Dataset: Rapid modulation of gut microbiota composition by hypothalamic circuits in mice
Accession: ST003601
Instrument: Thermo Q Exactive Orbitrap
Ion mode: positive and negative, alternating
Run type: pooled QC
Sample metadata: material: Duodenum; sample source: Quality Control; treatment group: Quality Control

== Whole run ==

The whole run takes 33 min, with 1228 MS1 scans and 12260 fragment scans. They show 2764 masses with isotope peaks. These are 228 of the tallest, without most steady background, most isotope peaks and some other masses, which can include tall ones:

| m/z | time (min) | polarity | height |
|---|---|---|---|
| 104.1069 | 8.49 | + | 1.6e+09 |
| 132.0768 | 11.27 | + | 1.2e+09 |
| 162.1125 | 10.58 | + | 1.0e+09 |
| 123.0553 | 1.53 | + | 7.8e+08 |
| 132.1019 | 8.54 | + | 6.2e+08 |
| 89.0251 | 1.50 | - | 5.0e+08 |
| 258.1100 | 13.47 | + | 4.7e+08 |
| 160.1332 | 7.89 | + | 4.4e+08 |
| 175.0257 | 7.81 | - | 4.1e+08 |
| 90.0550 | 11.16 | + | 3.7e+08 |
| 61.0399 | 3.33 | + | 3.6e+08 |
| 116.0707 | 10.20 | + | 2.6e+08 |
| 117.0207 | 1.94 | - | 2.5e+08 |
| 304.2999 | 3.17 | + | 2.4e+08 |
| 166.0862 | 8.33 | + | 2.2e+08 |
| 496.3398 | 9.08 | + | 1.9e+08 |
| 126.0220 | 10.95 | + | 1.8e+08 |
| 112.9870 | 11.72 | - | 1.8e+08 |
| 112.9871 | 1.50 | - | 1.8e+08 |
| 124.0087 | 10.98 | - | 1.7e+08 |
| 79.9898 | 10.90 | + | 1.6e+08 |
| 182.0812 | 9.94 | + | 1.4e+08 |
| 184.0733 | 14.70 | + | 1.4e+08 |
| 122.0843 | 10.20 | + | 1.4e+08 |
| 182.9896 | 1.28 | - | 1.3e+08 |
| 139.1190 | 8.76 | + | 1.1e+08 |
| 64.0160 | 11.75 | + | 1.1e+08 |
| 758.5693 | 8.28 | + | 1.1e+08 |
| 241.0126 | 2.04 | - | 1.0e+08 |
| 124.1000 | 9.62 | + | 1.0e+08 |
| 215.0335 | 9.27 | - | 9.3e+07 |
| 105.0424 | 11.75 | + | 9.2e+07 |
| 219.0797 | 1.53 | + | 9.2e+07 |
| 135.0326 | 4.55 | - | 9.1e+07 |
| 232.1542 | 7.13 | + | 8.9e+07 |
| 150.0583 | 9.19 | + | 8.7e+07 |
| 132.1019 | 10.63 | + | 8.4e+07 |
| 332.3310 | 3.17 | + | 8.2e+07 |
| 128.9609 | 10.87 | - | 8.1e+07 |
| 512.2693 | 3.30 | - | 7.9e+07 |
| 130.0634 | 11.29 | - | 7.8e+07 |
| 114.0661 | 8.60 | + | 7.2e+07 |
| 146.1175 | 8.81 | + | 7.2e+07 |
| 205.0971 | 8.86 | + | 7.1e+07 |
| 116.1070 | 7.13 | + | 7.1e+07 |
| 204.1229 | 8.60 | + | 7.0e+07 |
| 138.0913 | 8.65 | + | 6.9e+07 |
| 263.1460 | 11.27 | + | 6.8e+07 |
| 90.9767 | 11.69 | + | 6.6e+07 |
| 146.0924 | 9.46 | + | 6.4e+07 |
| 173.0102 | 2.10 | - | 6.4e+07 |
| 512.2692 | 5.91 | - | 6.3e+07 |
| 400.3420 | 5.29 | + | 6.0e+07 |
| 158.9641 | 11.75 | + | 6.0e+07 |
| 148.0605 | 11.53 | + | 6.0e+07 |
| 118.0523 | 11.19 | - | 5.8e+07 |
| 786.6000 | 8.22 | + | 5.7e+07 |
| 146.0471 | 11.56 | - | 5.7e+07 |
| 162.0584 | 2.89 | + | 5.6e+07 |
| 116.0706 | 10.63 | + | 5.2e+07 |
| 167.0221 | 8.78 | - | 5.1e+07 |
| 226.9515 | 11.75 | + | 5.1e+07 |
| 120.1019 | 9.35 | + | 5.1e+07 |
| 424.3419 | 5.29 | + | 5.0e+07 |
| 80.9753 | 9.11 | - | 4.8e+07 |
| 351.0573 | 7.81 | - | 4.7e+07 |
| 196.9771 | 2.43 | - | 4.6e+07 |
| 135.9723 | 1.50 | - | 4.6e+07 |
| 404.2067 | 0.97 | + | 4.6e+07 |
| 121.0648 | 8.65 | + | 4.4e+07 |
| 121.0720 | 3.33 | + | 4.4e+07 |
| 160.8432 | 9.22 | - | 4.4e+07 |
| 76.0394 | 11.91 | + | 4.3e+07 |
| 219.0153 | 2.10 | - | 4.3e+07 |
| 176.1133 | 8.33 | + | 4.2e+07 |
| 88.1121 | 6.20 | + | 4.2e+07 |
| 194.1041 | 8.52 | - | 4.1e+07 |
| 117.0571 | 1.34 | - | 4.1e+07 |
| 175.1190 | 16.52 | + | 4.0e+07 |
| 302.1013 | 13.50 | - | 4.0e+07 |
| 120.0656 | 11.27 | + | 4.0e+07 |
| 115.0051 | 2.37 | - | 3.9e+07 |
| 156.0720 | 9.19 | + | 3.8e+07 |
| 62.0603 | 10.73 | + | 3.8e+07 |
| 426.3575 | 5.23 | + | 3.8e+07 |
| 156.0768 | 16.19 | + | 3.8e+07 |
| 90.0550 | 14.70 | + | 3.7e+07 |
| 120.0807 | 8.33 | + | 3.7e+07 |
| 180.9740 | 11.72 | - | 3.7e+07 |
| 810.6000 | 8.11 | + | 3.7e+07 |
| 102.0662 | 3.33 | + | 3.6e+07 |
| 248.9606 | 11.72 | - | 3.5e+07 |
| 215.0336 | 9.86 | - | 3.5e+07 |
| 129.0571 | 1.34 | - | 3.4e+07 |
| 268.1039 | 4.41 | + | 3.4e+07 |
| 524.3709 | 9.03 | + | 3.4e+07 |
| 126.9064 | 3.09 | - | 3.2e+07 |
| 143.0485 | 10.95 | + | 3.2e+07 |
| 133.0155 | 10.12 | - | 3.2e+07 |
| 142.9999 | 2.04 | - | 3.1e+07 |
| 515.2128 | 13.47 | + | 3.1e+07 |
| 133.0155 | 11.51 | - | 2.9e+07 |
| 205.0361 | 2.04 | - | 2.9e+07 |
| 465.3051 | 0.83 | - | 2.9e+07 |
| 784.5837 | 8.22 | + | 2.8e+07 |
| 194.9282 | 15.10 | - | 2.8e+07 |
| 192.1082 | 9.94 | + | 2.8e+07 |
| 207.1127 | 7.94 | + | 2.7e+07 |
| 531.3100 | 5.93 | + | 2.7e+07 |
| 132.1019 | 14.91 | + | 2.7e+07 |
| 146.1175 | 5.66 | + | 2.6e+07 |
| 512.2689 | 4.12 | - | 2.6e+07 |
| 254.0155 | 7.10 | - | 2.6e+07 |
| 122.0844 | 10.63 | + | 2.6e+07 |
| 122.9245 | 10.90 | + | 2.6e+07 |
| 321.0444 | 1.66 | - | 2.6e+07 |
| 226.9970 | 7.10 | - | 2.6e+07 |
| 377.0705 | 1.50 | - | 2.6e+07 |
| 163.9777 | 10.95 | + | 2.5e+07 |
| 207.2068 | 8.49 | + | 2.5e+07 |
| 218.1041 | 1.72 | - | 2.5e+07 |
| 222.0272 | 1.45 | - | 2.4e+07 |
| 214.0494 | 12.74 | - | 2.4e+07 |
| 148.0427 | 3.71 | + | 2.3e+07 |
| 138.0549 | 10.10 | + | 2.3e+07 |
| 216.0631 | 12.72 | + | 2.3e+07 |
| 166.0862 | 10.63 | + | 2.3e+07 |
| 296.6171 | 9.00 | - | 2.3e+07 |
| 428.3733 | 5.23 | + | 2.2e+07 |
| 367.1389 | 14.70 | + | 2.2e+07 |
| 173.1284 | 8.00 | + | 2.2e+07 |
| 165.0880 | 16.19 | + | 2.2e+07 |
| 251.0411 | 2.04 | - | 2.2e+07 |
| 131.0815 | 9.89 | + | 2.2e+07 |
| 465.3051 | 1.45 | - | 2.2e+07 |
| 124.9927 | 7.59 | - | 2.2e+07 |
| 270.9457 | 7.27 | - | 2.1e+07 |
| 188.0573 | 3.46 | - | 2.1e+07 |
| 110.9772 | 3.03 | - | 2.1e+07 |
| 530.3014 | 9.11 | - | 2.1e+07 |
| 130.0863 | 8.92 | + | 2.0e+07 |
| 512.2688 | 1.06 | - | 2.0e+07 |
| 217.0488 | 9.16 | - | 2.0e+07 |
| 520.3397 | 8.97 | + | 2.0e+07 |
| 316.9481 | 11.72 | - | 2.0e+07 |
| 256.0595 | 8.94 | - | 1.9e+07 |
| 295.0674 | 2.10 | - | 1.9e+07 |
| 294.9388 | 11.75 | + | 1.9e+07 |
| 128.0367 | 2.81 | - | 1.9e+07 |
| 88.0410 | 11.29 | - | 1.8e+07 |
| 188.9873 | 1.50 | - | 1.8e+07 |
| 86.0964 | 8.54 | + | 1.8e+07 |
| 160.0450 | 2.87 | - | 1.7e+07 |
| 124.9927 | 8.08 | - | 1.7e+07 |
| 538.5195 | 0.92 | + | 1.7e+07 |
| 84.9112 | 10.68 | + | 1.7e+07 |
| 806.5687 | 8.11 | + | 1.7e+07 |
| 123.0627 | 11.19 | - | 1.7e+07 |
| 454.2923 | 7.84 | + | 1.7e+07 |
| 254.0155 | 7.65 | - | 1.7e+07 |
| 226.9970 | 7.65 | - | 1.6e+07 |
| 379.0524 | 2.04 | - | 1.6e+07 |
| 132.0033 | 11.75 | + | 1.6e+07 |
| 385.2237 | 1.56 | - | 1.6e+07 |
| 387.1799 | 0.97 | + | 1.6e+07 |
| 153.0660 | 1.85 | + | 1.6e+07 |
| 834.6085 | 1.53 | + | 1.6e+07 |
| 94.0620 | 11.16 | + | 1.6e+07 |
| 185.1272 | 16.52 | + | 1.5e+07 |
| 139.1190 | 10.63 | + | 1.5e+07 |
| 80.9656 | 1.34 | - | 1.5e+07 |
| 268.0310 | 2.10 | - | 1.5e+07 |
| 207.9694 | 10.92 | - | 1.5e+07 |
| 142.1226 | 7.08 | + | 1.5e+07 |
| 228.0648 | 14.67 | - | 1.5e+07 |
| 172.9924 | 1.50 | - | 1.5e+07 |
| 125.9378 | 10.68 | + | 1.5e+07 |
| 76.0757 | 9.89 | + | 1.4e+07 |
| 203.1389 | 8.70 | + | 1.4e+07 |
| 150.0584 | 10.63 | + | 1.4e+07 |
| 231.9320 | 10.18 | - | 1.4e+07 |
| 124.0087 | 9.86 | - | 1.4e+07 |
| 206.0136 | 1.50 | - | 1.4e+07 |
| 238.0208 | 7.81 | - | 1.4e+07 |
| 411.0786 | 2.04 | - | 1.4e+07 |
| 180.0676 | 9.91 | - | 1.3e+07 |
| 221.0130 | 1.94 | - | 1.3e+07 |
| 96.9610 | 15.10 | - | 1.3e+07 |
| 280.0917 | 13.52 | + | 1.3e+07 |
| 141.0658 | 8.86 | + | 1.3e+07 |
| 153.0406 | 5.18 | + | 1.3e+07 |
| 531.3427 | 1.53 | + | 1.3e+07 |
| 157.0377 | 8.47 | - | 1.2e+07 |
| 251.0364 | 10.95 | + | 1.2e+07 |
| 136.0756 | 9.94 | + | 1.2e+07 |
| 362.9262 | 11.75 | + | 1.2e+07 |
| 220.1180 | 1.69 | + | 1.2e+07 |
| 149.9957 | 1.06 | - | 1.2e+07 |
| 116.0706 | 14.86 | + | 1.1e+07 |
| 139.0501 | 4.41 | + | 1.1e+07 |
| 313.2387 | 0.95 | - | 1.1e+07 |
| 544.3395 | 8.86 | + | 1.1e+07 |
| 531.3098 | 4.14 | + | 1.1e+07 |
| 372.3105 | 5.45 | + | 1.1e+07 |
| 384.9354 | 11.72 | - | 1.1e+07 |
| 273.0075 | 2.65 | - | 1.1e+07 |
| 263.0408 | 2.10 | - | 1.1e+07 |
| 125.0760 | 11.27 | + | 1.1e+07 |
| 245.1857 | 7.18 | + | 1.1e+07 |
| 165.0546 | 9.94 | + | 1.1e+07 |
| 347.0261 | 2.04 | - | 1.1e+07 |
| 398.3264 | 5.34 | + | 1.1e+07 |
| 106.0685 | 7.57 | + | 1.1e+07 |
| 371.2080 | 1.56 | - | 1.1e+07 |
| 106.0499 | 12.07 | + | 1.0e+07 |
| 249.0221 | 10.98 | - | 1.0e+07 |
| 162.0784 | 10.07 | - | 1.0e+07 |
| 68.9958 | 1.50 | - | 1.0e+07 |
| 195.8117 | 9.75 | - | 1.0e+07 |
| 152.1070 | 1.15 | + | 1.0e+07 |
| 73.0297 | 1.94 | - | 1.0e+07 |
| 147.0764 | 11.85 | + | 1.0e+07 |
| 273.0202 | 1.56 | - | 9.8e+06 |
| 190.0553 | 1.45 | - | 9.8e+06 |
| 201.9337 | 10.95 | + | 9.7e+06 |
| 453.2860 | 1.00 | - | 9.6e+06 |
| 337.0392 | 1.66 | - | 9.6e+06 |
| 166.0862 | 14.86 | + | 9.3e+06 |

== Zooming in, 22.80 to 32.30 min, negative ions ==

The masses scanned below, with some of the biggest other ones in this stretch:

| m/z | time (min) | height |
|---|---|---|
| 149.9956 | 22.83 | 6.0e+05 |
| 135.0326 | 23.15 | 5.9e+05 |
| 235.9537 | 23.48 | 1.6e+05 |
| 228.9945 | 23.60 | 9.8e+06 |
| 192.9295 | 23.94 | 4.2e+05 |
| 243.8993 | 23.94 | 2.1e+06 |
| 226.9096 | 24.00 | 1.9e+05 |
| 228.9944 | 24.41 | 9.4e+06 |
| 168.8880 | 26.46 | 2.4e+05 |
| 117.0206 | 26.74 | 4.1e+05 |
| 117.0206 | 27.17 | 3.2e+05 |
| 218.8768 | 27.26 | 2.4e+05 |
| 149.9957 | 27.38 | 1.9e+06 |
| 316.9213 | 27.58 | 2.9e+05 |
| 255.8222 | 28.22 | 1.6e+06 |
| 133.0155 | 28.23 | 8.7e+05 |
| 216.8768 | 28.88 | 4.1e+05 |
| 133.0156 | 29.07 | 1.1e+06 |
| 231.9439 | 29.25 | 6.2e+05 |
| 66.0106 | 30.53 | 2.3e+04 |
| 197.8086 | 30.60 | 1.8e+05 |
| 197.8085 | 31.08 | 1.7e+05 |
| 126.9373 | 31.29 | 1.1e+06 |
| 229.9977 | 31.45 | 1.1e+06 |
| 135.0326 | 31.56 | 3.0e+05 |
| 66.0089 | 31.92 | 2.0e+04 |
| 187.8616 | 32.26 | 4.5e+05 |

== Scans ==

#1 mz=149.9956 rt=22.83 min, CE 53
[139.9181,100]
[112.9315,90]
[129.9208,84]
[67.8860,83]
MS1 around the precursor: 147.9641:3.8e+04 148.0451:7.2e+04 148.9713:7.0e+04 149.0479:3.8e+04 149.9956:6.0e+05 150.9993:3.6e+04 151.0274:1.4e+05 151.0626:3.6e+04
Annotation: Likely inorganic or metal-containing ion.

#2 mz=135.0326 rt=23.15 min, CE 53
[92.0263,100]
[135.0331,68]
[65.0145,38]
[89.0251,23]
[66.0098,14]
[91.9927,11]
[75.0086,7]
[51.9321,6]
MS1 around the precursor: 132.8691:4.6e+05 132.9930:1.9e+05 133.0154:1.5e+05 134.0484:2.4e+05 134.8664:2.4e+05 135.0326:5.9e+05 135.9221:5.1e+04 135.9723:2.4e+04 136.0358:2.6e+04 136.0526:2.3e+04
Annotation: Precursor loses HNCO to 92.0263.

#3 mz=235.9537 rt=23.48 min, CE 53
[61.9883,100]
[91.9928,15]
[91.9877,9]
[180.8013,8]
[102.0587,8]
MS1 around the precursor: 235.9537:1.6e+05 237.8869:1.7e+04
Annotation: Candidate ion formulas, none certain: C5H3ClN3O4S- 0.10.

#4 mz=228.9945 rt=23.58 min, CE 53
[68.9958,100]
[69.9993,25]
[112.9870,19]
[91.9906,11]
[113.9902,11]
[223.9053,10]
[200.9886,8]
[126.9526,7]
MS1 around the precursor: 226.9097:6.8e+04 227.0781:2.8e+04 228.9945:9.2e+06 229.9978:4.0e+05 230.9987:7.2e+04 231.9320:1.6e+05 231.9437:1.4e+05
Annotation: Tentative composition C4H3F6O4-. A better scan would help confirm this.
Peak assignments: m/z 68.9958 CF3-

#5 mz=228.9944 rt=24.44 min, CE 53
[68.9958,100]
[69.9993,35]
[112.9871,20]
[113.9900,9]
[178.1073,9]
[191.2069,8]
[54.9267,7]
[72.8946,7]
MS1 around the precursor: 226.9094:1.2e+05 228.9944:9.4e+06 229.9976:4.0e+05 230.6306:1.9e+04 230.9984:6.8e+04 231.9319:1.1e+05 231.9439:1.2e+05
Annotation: Tentative composition C4H3F6O4-. A better scan would help confirm this.
Peak assignments: m/z 68.9958 CF3-

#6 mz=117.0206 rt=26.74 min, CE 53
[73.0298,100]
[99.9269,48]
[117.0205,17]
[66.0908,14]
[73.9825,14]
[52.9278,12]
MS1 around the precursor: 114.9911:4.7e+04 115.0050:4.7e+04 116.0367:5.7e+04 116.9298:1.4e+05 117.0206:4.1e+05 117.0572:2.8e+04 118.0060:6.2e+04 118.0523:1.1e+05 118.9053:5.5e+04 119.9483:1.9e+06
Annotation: Precursor loses CO2 to 73.0298. Fragments with one fitting formula: 73.0298 C3H5O2-.

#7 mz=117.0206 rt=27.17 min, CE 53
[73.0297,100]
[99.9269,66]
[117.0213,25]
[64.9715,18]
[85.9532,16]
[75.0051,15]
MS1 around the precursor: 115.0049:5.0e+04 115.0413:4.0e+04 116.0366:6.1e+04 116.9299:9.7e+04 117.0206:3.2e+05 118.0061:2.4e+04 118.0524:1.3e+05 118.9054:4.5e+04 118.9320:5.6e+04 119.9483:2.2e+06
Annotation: Precursor loses CO2 to 73.0297. Fragments with one fitting formula: 73.0297 C3H5O2-.

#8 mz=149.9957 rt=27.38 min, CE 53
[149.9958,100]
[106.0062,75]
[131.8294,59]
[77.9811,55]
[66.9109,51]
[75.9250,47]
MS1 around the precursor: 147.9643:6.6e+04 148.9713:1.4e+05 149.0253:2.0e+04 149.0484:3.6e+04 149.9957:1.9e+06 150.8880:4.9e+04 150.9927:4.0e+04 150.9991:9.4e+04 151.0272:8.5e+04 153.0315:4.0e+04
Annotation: Likely inorganic or metal-containing ion.

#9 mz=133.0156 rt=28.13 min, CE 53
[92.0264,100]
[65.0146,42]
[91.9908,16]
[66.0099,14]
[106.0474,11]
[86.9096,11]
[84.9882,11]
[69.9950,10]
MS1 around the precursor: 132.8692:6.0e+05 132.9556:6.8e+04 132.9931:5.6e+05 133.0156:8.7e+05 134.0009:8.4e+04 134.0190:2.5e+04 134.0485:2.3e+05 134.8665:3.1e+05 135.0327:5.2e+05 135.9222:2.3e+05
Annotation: Tentative composition C5HN4O-. Some main peaks are unassigned, so the spectrum may be mixed. The spectrum may be mixed.

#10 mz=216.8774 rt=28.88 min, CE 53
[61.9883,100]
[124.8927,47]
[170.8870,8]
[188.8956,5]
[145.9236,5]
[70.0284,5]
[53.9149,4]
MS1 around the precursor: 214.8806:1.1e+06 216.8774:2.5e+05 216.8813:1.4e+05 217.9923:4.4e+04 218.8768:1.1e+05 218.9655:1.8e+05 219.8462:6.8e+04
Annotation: Likely inorganic or metal-containing ion.

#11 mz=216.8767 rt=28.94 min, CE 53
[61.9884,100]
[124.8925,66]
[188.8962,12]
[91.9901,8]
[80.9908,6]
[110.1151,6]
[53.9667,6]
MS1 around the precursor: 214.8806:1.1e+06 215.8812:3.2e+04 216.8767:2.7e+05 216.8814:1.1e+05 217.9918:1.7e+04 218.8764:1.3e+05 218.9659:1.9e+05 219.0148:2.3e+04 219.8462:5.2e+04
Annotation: Likely inorganic or metal-containing ion.

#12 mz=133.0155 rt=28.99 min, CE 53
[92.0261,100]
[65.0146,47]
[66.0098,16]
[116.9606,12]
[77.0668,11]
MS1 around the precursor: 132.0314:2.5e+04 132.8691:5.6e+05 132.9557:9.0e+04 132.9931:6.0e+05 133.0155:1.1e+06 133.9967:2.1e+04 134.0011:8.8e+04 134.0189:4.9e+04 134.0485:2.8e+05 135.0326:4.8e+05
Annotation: Tentative composition C5HN4O-. Some main peaks are unassigned, so the spectrum may be mixed. The spectrum may be mixed.

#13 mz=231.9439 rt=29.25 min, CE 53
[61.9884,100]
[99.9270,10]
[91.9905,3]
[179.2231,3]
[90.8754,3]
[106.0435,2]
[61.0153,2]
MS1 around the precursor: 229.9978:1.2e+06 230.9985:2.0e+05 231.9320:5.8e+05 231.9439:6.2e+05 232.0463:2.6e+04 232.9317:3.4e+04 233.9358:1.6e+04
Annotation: Likely inorganic or metal-containing ion. A better scan would help confirm this.

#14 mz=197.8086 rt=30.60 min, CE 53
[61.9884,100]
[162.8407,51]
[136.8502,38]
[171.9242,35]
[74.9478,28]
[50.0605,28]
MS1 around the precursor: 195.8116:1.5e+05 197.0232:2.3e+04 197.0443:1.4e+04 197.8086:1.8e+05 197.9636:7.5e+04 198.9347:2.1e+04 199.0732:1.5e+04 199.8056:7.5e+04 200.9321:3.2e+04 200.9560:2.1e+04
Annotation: Likely inorganic or metal-containing ion.

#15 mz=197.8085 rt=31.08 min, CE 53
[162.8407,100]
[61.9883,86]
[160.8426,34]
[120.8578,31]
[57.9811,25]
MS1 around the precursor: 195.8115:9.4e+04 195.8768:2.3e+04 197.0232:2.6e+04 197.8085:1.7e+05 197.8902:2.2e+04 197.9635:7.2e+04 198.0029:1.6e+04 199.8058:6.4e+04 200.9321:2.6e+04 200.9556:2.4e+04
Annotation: Likely inorganic or metal-containing ion.

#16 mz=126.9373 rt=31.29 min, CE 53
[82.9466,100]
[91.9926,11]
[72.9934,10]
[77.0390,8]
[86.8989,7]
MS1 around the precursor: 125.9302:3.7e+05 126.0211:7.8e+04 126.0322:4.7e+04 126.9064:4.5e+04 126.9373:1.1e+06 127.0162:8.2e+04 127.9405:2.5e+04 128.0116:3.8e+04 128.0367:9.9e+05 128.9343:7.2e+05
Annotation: Precursor loses CO2 to 82.9466.

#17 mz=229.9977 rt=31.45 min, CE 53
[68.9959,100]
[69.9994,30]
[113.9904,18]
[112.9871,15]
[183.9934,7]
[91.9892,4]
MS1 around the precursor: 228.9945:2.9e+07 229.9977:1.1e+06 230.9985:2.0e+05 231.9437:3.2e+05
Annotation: The ion is C4H3F6O4-. Likely class: Organooxygen compounds. What was isolated is the M+1 isotope of that ion.

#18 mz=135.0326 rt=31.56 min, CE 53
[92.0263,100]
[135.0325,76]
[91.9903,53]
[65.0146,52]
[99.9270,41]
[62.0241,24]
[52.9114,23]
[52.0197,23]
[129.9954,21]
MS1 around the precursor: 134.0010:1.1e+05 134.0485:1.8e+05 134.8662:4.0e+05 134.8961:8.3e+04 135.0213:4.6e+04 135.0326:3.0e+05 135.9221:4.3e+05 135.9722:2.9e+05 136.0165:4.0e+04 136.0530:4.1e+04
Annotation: Precursor loses HNCO to 92.0263. Fragments with one fitting formula: 52.0197 C3H2N-. The spectrum may be mixed.

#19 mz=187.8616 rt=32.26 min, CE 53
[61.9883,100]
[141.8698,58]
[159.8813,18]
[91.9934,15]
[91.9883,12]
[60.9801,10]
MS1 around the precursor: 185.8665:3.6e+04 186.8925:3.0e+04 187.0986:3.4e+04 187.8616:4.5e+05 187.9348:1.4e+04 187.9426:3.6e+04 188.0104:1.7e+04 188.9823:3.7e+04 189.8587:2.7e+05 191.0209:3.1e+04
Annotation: Likely inorganic or metal-containing ion. A better scan would help confirm this.

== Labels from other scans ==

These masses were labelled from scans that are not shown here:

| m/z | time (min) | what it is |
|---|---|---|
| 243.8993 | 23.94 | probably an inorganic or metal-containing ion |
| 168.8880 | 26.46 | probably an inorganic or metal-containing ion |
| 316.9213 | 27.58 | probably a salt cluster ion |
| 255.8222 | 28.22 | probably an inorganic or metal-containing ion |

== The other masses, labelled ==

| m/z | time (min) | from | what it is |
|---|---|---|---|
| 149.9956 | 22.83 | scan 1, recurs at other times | probably an inorganic or metal-containing ion (perhaps background, or a peak's tail) |
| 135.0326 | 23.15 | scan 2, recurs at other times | unknown (perhaps background, or a peak's tail) |
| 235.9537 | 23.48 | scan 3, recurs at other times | unknown (perhaps background, or a peak's tail) |
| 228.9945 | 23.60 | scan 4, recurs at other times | tentatively C4H3F6O4- (perhaps background, or a peak's tail) |
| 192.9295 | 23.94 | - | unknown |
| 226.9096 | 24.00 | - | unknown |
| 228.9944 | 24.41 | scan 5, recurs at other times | tentatively C4H3F6O4- (perhaps background, or a peak's tail) |
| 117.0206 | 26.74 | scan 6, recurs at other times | unknown (perhaps background, or a peak's tail) |
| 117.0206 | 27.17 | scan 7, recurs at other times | unknown (perhaps background, or a peak's tail) |
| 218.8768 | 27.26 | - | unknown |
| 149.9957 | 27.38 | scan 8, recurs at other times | probably an inorganic or metal-containing ion (perhaps background, or a peak's tail) |
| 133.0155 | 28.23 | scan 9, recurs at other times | tentatively C5HN4O- (the spectrum may be mixed) (perhaps background, or a peak's tail) |
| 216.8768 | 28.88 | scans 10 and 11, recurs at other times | probably an inorganic or metal-containing ion (perhaps background, or a peak's tail) |
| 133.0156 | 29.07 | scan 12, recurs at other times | tentatively C5HN4O- (the spectrum may be mixed) (perhaps background, or a peak's tail) |
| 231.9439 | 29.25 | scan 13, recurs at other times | probably an inorganic or metal-containing ion (perhaps background, or a peak's tail) |
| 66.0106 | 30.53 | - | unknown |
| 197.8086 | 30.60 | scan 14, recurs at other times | probably an inorganic or metal-containing ion (perhaps background, or a peak's tail) |
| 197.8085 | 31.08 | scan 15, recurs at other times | probably an inorganic or metal-containing ion (perhaps background, or a peak's tail) |
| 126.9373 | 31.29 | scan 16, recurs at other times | unknown (perhaps background, or a peak's tail) |
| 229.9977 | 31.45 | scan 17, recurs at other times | perhaps an isotope peak of C4H3F6O4- (perhaps background, or a peak's tail) |
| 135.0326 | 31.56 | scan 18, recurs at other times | unknown (perhaps background, or a peak's tail) |
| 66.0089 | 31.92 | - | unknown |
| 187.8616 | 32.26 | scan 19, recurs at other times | probably an inorganic or metal-containing ion (perhaps background, or a peak's tail) |